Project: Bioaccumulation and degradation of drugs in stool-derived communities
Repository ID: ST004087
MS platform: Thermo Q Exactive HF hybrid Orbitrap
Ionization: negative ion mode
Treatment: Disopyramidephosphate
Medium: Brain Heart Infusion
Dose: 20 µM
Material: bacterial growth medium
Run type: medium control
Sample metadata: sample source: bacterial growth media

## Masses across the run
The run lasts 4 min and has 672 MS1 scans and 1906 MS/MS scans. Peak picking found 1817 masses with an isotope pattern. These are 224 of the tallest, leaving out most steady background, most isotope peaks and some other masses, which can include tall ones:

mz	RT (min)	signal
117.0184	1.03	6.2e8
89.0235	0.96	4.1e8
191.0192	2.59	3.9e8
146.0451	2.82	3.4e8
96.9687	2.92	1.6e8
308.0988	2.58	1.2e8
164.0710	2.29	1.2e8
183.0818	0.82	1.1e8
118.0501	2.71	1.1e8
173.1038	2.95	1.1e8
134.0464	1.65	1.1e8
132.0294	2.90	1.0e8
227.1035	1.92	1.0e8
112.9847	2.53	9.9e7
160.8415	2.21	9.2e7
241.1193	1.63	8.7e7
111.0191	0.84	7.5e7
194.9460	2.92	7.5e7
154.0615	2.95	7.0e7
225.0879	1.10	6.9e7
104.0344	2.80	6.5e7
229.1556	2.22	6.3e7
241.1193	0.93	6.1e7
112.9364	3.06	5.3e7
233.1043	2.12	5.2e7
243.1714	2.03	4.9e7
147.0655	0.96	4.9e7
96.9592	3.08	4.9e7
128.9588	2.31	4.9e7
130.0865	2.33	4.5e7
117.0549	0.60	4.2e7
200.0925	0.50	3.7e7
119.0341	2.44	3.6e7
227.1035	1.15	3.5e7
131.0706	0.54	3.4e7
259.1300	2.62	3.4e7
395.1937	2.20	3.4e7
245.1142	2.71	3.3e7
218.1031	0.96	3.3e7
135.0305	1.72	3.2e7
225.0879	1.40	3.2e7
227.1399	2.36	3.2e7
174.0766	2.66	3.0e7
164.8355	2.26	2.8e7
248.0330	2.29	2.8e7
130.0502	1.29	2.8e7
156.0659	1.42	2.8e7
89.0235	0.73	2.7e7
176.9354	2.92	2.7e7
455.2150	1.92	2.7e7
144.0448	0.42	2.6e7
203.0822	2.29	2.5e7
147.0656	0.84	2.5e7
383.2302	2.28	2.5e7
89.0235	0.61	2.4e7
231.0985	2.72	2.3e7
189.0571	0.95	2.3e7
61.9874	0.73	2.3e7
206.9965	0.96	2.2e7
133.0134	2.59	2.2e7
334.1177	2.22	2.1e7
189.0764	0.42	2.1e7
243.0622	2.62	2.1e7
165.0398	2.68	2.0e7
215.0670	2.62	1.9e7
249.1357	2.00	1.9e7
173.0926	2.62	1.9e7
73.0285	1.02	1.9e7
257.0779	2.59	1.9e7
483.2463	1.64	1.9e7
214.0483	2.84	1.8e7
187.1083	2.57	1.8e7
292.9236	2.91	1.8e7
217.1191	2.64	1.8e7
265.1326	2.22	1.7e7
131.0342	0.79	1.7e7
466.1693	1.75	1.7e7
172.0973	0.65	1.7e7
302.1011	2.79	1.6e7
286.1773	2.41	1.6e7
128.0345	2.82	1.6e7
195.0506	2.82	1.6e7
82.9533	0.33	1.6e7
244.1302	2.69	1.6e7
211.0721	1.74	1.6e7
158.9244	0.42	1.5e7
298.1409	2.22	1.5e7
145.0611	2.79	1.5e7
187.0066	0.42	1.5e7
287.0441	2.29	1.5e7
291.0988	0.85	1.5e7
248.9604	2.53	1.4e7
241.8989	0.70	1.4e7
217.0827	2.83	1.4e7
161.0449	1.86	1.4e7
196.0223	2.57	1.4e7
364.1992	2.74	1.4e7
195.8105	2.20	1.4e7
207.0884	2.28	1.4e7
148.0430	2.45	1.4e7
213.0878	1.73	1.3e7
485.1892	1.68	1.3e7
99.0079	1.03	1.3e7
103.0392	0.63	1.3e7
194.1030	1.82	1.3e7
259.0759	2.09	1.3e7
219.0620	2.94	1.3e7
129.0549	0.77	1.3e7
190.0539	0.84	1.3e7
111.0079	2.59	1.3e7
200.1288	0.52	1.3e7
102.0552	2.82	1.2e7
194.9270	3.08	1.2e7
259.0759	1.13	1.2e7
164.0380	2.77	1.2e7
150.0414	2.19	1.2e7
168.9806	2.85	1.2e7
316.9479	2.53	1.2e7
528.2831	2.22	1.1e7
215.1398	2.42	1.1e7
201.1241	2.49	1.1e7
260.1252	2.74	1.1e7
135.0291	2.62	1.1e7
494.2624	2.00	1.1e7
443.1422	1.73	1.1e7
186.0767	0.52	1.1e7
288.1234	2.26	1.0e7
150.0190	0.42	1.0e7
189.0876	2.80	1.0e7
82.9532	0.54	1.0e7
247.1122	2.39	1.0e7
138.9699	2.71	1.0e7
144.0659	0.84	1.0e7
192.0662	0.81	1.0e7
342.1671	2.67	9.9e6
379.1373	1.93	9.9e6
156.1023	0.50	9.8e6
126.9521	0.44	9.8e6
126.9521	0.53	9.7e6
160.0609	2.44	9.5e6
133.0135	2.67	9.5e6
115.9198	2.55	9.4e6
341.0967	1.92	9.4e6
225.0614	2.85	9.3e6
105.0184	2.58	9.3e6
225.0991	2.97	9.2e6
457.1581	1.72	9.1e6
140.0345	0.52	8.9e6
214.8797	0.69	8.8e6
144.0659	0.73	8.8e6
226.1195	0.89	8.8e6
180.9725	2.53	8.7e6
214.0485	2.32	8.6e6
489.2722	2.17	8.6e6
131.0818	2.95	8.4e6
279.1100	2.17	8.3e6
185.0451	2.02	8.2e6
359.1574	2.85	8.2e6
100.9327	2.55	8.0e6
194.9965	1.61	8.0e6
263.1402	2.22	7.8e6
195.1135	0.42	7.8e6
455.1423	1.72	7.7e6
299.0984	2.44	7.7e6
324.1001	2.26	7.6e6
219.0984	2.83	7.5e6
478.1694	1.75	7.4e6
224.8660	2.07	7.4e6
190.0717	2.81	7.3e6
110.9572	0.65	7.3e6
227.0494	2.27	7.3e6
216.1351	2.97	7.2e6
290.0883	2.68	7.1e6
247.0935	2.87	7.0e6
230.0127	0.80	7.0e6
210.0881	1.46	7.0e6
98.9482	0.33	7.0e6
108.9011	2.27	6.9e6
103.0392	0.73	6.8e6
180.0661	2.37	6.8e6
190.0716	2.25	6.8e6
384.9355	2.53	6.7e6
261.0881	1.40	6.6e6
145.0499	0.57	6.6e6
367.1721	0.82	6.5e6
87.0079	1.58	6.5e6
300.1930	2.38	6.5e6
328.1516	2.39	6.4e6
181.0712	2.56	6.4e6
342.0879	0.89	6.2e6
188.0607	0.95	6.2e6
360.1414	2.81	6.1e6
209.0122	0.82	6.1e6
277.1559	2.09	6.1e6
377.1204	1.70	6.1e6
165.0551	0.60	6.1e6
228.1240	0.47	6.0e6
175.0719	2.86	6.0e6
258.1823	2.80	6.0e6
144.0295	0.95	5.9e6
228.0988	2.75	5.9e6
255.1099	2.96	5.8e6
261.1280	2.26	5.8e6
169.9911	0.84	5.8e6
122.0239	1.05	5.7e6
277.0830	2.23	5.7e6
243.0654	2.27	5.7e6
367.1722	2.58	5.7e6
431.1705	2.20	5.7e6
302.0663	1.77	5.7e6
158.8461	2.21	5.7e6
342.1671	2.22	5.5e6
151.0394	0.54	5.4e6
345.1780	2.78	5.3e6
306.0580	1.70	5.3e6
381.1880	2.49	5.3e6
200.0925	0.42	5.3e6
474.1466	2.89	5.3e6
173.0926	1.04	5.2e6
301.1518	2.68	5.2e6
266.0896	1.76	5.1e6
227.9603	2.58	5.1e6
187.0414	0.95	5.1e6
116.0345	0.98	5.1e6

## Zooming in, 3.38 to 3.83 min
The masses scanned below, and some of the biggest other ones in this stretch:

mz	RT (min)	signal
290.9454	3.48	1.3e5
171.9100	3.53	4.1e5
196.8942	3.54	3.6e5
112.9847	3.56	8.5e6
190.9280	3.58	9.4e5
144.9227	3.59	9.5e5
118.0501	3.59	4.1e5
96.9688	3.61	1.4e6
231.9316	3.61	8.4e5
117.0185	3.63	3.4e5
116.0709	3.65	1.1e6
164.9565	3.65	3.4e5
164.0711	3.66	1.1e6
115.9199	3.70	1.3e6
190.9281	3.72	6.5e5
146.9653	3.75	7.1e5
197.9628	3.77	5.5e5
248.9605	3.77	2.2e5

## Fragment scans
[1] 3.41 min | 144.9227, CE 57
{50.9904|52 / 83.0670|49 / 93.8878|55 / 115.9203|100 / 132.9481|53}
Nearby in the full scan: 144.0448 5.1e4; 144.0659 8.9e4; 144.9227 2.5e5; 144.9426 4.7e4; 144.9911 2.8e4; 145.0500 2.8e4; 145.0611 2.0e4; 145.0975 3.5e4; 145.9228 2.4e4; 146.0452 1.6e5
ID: Likely inorganic or metal-containing ion.

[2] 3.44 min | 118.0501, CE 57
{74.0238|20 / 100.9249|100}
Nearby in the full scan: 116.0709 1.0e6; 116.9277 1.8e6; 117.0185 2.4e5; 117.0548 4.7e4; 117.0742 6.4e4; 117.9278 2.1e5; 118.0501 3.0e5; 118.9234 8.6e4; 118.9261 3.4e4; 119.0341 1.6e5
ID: Composition C4H8NO3-; not identified further. This scan alone may not settle the call.

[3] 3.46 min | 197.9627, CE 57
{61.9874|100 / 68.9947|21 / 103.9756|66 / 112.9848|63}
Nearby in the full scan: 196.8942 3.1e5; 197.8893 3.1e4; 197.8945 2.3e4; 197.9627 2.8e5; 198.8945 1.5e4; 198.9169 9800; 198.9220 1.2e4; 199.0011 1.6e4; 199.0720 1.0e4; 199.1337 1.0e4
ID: Probably not a sample metabolite as such: salt cluster ion, C2NO5F3Na-.

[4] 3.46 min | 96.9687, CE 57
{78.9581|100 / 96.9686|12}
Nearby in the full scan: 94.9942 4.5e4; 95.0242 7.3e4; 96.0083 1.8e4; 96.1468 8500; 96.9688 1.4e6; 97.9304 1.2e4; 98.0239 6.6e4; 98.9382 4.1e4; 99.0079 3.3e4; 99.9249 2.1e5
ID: Best ion formula, uncertain: CH2ClO3-. This scan alone may not settle the call.
Peak formulas, by exact mass:
- m/z 78.9581 CClO2-
- m/z 96.9686 precursor

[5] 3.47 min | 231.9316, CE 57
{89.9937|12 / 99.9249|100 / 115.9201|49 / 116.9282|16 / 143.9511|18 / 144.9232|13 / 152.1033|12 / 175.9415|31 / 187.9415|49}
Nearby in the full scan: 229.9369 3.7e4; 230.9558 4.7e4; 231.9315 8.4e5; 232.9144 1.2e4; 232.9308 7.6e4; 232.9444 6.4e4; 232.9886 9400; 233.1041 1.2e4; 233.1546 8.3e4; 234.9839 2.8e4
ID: Likely inorganic or metal-containing ion.

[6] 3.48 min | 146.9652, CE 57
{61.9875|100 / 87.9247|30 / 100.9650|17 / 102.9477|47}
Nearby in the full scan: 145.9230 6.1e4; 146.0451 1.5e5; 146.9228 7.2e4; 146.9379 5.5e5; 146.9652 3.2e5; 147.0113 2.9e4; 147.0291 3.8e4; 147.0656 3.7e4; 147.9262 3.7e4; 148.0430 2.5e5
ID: Likely inorganic or metal-containing ion. This scan alone may not settle the call. The spectrum may be mixed.

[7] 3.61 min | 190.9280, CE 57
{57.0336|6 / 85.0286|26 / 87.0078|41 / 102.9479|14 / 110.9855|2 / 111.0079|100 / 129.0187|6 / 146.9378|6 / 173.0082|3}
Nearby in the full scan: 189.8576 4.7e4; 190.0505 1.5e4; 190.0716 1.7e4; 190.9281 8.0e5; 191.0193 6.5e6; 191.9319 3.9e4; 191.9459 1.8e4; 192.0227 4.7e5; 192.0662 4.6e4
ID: Likely inorganic or metal-containing ion. This scan alone may not settle the call. The spectrum may be mixed.

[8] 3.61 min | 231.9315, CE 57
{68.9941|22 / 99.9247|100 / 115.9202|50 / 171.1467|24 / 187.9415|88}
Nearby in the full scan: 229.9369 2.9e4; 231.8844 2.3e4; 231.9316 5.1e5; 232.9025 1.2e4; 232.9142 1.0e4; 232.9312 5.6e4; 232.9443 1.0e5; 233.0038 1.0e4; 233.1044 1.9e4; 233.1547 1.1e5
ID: Likely inorganic or metal-containing ion.

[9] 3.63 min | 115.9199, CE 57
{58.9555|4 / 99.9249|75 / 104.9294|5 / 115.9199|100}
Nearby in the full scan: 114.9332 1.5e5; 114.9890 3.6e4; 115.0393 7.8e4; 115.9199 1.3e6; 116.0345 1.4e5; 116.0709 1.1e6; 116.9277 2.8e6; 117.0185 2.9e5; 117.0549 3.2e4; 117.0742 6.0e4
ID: Likely inorganic or metal-containing ion. This scan alone may not settle the call. The spectrum may be mixed.

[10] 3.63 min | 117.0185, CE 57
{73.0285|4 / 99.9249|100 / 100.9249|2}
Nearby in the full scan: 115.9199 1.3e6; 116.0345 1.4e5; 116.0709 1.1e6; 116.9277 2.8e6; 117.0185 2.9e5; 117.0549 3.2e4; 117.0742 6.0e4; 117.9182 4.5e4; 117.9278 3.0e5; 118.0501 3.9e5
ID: Composition C4H5O4-; not identified further. The spectrum may be mixed.

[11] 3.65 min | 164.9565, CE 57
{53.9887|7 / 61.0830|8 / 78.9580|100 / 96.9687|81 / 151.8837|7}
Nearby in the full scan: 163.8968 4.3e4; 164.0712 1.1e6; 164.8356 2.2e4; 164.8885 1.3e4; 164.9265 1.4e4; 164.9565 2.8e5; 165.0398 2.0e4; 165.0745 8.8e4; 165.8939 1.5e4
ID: Likely inorganic or metal-containing ion.

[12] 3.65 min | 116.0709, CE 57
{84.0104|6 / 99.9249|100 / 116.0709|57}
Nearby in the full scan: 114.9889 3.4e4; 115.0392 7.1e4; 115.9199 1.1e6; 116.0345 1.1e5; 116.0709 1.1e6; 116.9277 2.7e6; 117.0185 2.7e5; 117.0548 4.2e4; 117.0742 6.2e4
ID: Composition C5H10NO2-; not identified further. This scan alone may not settle the call. The spectrum may be mixed.

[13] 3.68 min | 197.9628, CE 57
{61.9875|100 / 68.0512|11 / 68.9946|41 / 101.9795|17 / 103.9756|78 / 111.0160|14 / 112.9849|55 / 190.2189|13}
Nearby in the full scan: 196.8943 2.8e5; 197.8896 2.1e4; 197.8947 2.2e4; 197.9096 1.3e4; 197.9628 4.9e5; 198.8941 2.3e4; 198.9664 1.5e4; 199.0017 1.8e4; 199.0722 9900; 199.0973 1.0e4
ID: Probably not a sample metabolite as such: salt cluster ion, C2NO5F3Na-.

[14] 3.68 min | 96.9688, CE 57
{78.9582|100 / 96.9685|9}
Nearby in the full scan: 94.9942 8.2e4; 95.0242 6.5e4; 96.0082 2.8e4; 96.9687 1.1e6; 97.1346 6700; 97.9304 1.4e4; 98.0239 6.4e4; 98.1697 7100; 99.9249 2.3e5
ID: Likely inorganic or metal-containing ion.

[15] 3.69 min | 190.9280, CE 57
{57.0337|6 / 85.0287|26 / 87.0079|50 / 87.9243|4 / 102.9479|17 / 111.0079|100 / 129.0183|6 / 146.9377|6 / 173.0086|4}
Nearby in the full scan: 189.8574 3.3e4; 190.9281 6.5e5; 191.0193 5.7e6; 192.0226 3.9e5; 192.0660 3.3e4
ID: Likely inorganic or metal-containing ion. This scan alone may not settle the call. The spectrum may be mixed.

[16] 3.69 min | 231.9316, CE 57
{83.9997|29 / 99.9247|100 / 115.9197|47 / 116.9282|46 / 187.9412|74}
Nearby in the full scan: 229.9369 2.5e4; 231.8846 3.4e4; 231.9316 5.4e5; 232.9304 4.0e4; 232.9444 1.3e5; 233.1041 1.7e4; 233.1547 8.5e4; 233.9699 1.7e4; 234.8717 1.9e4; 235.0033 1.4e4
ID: Likely inorganic or metal-containing ion.

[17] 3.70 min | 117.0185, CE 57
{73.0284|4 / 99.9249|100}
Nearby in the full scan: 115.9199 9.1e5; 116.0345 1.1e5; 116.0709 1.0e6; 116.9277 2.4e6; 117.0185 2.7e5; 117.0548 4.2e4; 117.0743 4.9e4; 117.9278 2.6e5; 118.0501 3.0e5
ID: Composition C4H5O4-; not identified further. The spectrum may be mixed.

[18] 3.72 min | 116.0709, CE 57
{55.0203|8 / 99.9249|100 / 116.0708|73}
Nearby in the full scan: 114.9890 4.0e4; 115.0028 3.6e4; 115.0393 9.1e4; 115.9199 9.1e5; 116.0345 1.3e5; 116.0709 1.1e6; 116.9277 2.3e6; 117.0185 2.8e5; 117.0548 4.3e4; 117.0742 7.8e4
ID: Composition C5H10NO2-; not identified further. This scan alone may not settle the call. The spectrum may be mixed.

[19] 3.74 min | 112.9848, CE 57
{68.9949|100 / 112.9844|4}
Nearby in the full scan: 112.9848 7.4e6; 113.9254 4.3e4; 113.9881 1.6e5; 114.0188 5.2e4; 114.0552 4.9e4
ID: [M-H]- of C2HF3O2; best candidate, uncertain: Trifluoroacetic acid, O=C(O)C(F)(F)F. Class: Carboxylic acids and derivatives.
Peak formulas, by exact mass:
- m/z 68.9949 CF3-
- m/z 112.9844 precursor
Chance of each structure for C2HF3O2 [M-H]-:
- Trifluoroacetic acid, O=C(O)C(F)(F)F, p=0.60
- other, p=0.40

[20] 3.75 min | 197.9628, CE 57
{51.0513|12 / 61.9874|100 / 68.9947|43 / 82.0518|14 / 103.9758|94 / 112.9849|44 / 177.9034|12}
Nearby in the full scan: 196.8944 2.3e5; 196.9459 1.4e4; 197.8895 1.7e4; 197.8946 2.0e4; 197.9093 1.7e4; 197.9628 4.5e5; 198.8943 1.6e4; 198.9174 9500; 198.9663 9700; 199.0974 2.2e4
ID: Probably not a sample metabolite as such: salt cluster ion, C2NO5F3Na-.

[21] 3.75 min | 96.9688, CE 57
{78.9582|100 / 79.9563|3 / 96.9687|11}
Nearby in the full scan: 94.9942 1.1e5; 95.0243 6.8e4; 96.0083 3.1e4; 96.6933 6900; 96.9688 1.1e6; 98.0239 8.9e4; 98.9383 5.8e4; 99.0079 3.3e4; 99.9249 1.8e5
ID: Best ion formula, uncertain: CH2ClO3-. This scan alone may not settle the call.
Peak formulas, by exact mass:
- m/z 78.9582 CClO2-
- m/z 96.9687 precursor

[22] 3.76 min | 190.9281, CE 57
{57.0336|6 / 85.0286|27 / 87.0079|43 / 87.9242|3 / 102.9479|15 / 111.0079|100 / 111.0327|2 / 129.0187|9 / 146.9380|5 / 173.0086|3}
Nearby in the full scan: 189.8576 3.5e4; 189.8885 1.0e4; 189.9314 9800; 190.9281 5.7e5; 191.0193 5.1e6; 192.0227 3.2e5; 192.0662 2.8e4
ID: Likely inorganic or metal-containing ion. This scan alone may not settle the call. The spectrum may be mixed.

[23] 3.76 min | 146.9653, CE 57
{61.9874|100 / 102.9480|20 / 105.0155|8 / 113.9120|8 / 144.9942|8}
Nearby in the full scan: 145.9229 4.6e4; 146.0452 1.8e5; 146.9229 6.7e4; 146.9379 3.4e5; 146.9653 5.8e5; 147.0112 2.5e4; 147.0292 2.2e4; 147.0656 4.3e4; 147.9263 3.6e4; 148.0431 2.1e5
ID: Likely inorganic or metal-containing ion. The spectrum may be mixed.

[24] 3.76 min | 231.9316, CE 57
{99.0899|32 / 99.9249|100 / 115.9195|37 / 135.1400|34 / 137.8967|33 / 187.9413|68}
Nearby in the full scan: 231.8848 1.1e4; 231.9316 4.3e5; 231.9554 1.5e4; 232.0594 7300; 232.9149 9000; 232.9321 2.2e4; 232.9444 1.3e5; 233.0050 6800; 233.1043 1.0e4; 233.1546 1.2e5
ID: Likely inorganic or metal-containing ion.

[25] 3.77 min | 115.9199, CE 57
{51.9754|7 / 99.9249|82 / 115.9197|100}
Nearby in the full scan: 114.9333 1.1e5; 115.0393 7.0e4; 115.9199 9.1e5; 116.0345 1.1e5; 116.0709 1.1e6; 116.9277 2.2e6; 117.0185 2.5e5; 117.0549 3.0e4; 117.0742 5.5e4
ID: Likely inorganic or metal-containing ion. This scan alone may not settle the call. The spectrum may be mixed.

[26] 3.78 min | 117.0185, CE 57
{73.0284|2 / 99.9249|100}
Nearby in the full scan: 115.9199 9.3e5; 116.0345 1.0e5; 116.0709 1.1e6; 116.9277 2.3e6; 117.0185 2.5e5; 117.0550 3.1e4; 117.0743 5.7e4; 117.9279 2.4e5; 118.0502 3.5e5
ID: Composition C4H5O4-; not identified further. The spectrum may be mixed.

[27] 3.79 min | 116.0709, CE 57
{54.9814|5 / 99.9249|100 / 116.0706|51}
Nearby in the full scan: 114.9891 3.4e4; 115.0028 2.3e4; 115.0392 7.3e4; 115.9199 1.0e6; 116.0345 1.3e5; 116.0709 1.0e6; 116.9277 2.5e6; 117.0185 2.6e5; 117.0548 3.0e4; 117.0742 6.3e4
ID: Composition C5H10NO2-; not identified further. This scan alone may not settle the call. The spectrum may be mixed.

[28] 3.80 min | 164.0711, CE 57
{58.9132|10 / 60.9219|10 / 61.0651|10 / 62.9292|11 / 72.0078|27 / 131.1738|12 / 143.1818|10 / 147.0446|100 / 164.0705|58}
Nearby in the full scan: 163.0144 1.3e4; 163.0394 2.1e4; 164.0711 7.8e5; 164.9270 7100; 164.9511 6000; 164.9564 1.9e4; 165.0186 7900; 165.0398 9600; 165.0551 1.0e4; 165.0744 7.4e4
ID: [M-H]- of C9H11NO2; best candidate, uncertain: Phenylalanine, NC(Cc1ccccc1)C(=O)O. Class: Carboxylic acids and derivatives.
Peak formulas, by exact mass:
- m/z 72.0078 C2H2NO2-
- m/z 147.0446 C9H7O2-
- m/z 164.0705 precursor
Chance of each structure for C9H11NO2 [M-H]-:
- Phenylalanine, NC(Cc1ccccc1)C(=O)O, p=0.51
- other, p=0.49

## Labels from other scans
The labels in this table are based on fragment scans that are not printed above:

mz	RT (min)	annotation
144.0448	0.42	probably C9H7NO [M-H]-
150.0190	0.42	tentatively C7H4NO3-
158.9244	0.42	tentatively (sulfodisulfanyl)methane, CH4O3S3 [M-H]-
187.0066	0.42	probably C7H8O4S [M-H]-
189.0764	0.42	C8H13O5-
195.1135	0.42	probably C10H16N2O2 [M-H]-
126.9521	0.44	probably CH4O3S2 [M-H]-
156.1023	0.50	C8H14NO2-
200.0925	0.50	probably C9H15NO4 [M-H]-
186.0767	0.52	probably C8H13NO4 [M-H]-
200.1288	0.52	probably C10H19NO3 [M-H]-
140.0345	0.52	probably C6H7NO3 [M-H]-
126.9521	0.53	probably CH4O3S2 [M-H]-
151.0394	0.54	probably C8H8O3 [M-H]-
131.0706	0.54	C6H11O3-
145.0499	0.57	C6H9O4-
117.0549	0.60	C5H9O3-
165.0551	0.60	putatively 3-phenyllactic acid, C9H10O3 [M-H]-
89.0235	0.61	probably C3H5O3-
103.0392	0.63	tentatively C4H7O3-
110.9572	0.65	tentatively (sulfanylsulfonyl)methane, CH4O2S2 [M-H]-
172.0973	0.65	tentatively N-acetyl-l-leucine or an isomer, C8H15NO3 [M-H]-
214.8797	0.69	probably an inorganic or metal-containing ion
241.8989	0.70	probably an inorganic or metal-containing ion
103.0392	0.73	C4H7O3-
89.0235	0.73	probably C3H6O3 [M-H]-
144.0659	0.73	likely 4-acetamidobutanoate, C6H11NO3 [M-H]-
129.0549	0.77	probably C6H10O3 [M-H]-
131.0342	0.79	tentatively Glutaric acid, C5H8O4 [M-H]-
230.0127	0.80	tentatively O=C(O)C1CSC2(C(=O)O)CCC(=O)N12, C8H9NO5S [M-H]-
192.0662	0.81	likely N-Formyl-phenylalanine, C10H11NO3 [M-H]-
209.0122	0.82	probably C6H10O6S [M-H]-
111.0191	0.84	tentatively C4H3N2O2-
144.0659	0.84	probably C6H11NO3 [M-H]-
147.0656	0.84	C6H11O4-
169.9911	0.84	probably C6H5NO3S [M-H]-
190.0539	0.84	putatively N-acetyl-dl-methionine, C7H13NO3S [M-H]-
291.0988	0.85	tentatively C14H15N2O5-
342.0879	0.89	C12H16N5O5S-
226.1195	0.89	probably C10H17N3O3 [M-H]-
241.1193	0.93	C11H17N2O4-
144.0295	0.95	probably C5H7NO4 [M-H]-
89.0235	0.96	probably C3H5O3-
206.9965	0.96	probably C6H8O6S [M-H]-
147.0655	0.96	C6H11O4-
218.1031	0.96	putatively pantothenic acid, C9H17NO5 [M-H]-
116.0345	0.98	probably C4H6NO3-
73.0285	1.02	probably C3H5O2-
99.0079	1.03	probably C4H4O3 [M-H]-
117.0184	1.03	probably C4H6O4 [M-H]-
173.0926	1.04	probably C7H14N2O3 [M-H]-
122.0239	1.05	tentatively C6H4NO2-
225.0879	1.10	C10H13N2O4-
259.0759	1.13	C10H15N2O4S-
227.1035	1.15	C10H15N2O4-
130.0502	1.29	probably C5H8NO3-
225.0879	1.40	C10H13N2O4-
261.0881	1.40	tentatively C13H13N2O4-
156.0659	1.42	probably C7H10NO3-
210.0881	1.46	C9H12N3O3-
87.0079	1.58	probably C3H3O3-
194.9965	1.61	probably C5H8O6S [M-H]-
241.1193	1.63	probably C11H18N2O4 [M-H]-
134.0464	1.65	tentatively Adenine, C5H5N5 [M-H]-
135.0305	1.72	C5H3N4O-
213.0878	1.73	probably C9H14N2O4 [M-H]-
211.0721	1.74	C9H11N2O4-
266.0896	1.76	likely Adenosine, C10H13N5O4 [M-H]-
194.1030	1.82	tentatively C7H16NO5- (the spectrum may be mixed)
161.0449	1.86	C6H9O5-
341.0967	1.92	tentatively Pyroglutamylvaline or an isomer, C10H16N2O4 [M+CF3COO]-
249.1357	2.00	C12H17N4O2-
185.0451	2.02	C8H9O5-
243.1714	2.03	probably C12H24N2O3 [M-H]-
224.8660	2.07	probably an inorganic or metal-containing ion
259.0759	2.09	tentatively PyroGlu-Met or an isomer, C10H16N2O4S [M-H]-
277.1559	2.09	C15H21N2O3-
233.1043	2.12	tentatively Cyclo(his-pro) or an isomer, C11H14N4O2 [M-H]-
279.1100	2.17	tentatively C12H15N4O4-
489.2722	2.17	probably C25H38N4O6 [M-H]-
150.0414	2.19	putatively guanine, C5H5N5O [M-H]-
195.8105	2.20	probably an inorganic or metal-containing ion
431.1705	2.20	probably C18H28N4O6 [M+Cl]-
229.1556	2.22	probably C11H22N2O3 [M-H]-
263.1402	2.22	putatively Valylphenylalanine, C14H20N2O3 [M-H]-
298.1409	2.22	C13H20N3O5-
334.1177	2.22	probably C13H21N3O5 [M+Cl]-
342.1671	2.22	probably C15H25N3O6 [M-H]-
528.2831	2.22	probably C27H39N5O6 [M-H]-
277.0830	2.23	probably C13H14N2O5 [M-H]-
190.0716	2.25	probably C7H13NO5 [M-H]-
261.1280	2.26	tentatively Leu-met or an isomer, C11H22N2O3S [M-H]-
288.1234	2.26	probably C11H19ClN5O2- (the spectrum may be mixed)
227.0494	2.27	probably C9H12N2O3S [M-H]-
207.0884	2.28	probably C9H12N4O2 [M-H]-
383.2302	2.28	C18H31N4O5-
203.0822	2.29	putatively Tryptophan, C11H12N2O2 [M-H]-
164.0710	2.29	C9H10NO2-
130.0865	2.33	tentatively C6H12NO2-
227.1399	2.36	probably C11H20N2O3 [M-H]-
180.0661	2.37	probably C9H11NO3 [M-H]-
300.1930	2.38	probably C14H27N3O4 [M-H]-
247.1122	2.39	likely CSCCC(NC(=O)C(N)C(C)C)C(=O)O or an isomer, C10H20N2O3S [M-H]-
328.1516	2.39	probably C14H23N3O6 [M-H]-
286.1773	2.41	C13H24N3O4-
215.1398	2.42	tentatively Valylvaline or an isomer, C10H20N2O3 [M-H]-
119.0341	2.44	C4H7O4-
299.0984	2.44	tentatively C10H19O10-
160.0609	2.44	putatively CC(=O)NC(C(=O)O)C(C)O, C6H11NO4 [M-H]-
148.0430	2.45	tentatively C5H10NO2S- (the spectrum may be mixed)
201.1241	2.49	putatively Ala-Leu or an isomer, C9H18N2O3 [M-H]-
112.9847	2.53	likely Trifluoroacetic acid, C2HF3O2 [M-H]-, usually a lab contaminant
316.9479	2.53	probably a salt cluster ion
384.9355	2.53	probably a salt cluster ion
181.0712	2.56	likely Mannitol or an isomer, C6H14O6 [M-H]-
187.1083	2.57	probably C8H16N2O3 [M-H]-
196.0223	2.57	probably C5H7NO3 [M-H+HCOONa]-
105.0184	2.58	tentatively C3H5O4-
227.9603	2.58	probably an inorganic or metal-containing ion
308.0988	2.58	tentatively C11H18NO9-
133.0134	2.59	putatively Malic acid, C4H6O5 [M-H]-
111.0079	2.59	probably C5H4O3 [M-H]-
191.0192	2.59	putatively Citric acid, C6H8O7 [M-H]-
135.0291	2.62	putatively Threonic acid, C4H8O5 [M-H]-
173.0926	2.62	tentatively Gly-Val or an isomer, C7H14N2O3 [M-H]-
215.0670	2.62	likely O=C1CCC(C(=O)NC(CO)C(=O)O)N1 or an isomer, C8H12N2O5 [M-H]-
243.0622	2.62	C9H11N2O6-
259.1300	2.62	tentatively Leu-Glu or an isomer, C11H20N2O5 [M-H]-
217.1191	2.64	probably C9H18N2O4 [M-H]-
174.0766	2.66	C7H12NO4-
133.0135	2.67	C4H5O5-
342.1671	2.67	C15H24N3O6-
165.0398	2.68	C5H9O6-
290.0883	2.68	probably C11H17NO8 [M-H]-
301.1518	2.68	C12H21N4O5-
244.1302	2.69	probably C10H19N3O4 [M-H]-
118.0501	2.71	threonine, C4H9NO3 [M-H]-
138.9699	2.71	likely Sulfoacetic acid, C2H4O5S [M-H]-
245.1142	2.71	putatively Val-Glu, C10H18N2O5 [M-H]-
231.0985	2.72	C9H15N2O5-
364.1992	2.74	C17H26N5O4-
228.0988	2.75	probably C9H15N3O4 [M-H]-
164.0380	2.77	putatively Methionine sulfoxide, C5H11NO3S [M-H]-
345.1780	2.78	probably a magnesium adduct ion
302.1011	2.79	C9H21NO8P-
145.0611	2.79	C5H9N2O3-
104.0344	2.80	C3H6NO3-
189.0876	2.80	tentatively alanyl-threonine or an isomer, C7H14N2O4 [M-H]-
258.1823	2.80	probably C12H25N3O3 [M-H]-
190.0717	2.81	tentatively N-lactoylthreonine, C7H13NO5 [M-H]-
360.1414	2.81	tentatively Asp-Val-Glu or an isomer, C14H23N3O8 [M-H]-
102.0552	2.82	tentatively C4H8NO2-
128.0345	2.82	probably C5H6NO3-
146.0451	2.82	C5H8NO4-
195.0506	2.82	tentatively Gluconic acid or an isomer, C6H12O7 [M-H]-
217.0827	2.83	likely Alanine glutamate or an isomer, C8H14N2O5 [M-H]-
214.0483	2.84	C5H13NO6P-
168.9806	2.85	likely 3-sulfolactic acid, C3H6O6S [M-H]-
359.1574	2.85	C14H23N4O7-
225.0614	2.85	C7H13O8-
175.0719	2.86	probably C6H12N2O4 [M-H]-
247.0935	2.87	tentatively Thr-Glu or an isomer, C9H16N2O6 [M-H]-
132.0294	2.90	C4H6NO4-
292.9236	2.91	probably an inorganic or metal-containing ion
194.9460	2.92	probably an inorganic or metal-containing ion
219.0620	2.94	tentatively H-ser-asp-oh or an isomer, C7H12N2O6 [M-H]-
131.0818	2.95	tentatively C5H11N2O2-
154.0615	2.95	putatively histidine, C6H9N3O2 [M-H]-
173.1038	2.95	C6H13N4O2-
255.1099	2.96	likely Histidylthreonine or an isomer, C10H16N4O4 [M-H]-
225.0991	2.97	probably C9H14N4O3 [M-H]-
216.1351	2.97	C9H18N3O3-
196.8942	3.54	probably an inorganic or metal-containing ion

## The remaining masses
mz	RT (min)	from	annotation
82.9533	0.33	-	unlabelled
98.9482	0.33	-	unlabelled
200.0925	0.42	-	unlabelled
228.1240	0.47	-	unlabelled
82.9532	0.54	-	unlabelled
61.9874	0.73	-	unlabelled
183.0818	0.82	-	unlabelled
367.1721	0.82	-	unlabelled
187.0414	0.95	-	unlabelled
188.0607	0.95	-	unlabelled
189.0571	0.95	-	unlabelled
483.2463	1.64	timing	probably [2M-H]- of the molecule that gives 241.1193 (C11H18N2O4)
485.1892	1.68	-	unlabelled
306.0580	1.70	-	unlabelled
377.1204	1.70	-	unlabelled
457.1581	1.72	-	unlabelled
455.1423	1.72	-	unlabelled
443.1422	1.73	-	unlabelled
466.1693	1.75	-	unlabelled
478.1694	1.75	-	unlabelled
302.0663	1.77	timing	probably [M+Cl]- of the molecule that gives 266.0896 (likely Adenosine)
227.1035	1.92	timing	probably [M-H]- of the molecule that gives 341.0967 (tentatively Pyroglutamylvaline or an isomer)
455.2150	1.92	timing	probably [2M-H]- of the molecule that gives 341.0967 (tentatively Pyroglutamylvaline or an isomer)
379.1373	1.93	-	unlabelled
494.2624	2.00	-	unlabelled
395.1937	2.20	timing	probably [M-H]- of the molecule that gives 431.1705 (C18H28N4O6)
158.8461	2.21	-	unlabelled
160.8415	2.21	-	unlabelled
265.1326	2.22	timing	probably [M+Cl]- of the molecule that gives 229.1556 (C11H22N2O3)
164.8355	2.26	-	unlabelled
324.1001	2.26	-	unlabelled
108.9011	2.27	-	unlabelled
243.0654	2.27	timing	probably [M+Cl]- of the molecule that gives 207.0884 (C9H12N4O2)
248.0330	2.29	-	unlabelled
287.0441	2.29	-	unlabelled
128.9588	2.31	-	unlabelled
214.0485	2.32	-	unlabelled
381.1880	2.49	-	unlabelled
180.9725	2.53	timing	probably [M-H+HCOONa]- of the molecule that gives 112.9847 (likely Trifluoroacetic acid), usually a lab contaminant
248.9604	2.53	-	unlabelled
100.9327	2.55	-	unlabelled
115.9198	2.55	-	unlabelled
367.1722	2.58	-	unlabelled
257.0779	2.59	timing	probably [2M-H]- of the molecule that gives 196.0223 (C5H7NO3)
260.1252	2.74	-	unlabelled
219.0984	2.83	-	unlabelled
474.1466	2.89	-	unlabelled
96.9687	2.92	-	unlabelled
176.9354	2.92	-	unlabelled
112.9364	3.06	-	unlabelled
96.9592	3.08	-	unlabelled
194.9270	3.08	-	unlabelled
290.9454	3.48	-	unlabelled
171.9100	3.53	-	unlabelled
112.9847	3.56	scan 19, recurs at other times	tentatively Trifluoroacetic acid, C2HF3O2 [M-H]-, usually a lab contaminant (perhaps background, or a peak's tail)
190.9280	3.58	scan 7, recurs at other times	probably an inorganic or metal-containing ion (perhaps background, or a peak's tail)
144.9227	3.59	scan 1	probably an inorganic or metal-containing ion
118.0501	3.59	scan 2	probably C4H8NO3-
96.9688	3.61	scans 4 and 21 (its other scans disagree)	tentatively CH2ClO3-
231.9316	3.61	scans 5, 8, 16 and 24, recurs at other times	probably an inorganic or metal-containing ion (perhaps background, or a peak's tail)
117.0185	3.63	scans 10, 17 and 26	probably C4H5O4- (the spectrum may be mixed)
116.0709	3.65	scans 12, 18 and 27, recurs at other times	probably C5H10NO2- (the spectrum may be mixed) (perhaps background, or a peak's tail)
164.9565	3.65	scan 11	probably an inorganic or metal-containing ion
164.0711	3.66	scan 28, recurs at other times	tentatively Phenylalanine, C9H11NO2 [M-H]- (perhaps background, or a peak's tail)
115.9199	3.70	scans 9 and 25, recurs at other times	probably an inorganic or metal-containing ion (perhaps background, or a peak's tail)
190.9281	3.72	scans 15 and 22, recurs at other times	probably an inorganic or metal-containing ion (perhaps background, or a peak's tail)
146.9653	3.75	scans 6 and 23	probably an inorganic or metal-containing ion
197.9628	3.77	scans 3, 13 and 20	probably a salt cluster ion
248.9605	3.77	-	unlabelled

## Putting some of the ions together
- At 1.63 min, 2 masses probably come from one molecule, C11H18N2O4: 241.1193 [M-H]- and 483.2463 [2M-H]-.
- At 1.76 min, 2 masses probably come from one molecule, likely Adenosine (C10H13N5O4): 266.0896 [M-H]- and 302.0663 [M+Cl]-.
- At 1.92 min, 3 masses probably come from one molecule, tentatively Pyroglutamylvaline or an isomer (C10H16N2O4): 341.0967 [M+CF3COO]-, 227.1035 [M-H]- and 455.2150 [2M-H]-.
- At 2.20 min, 2 masses probably come from one molecule, C18H28N4O6: 431.1705 [M+Cl]- and 395.1937 [M-H]-.
- At 2.22 min, 2 masses probably come from one molecule, C11H22N2O3: 229.1556 [M-H]- and 265.1326 [M+Cl]-.
- At 2.28 min, 2 masses probably come from one molecule, C9H12N4O2: 207.0884 [M-H]- and 243.0654 [M+Cl]-.
- At 2.53 min, 2 masses probably come from one molecule, likely Trifluoroacetic acid (C2HF3O2), usually a lab contaminant: 112.9847 [M-H]- and 180.9725 [M-H+HCOONa]-.
- At 2.57 min, 2 masses probably come from one molecule, C5H7NO3: 196.0223 [M-H+HCOONa]- and 257.0779 [2M-H]-.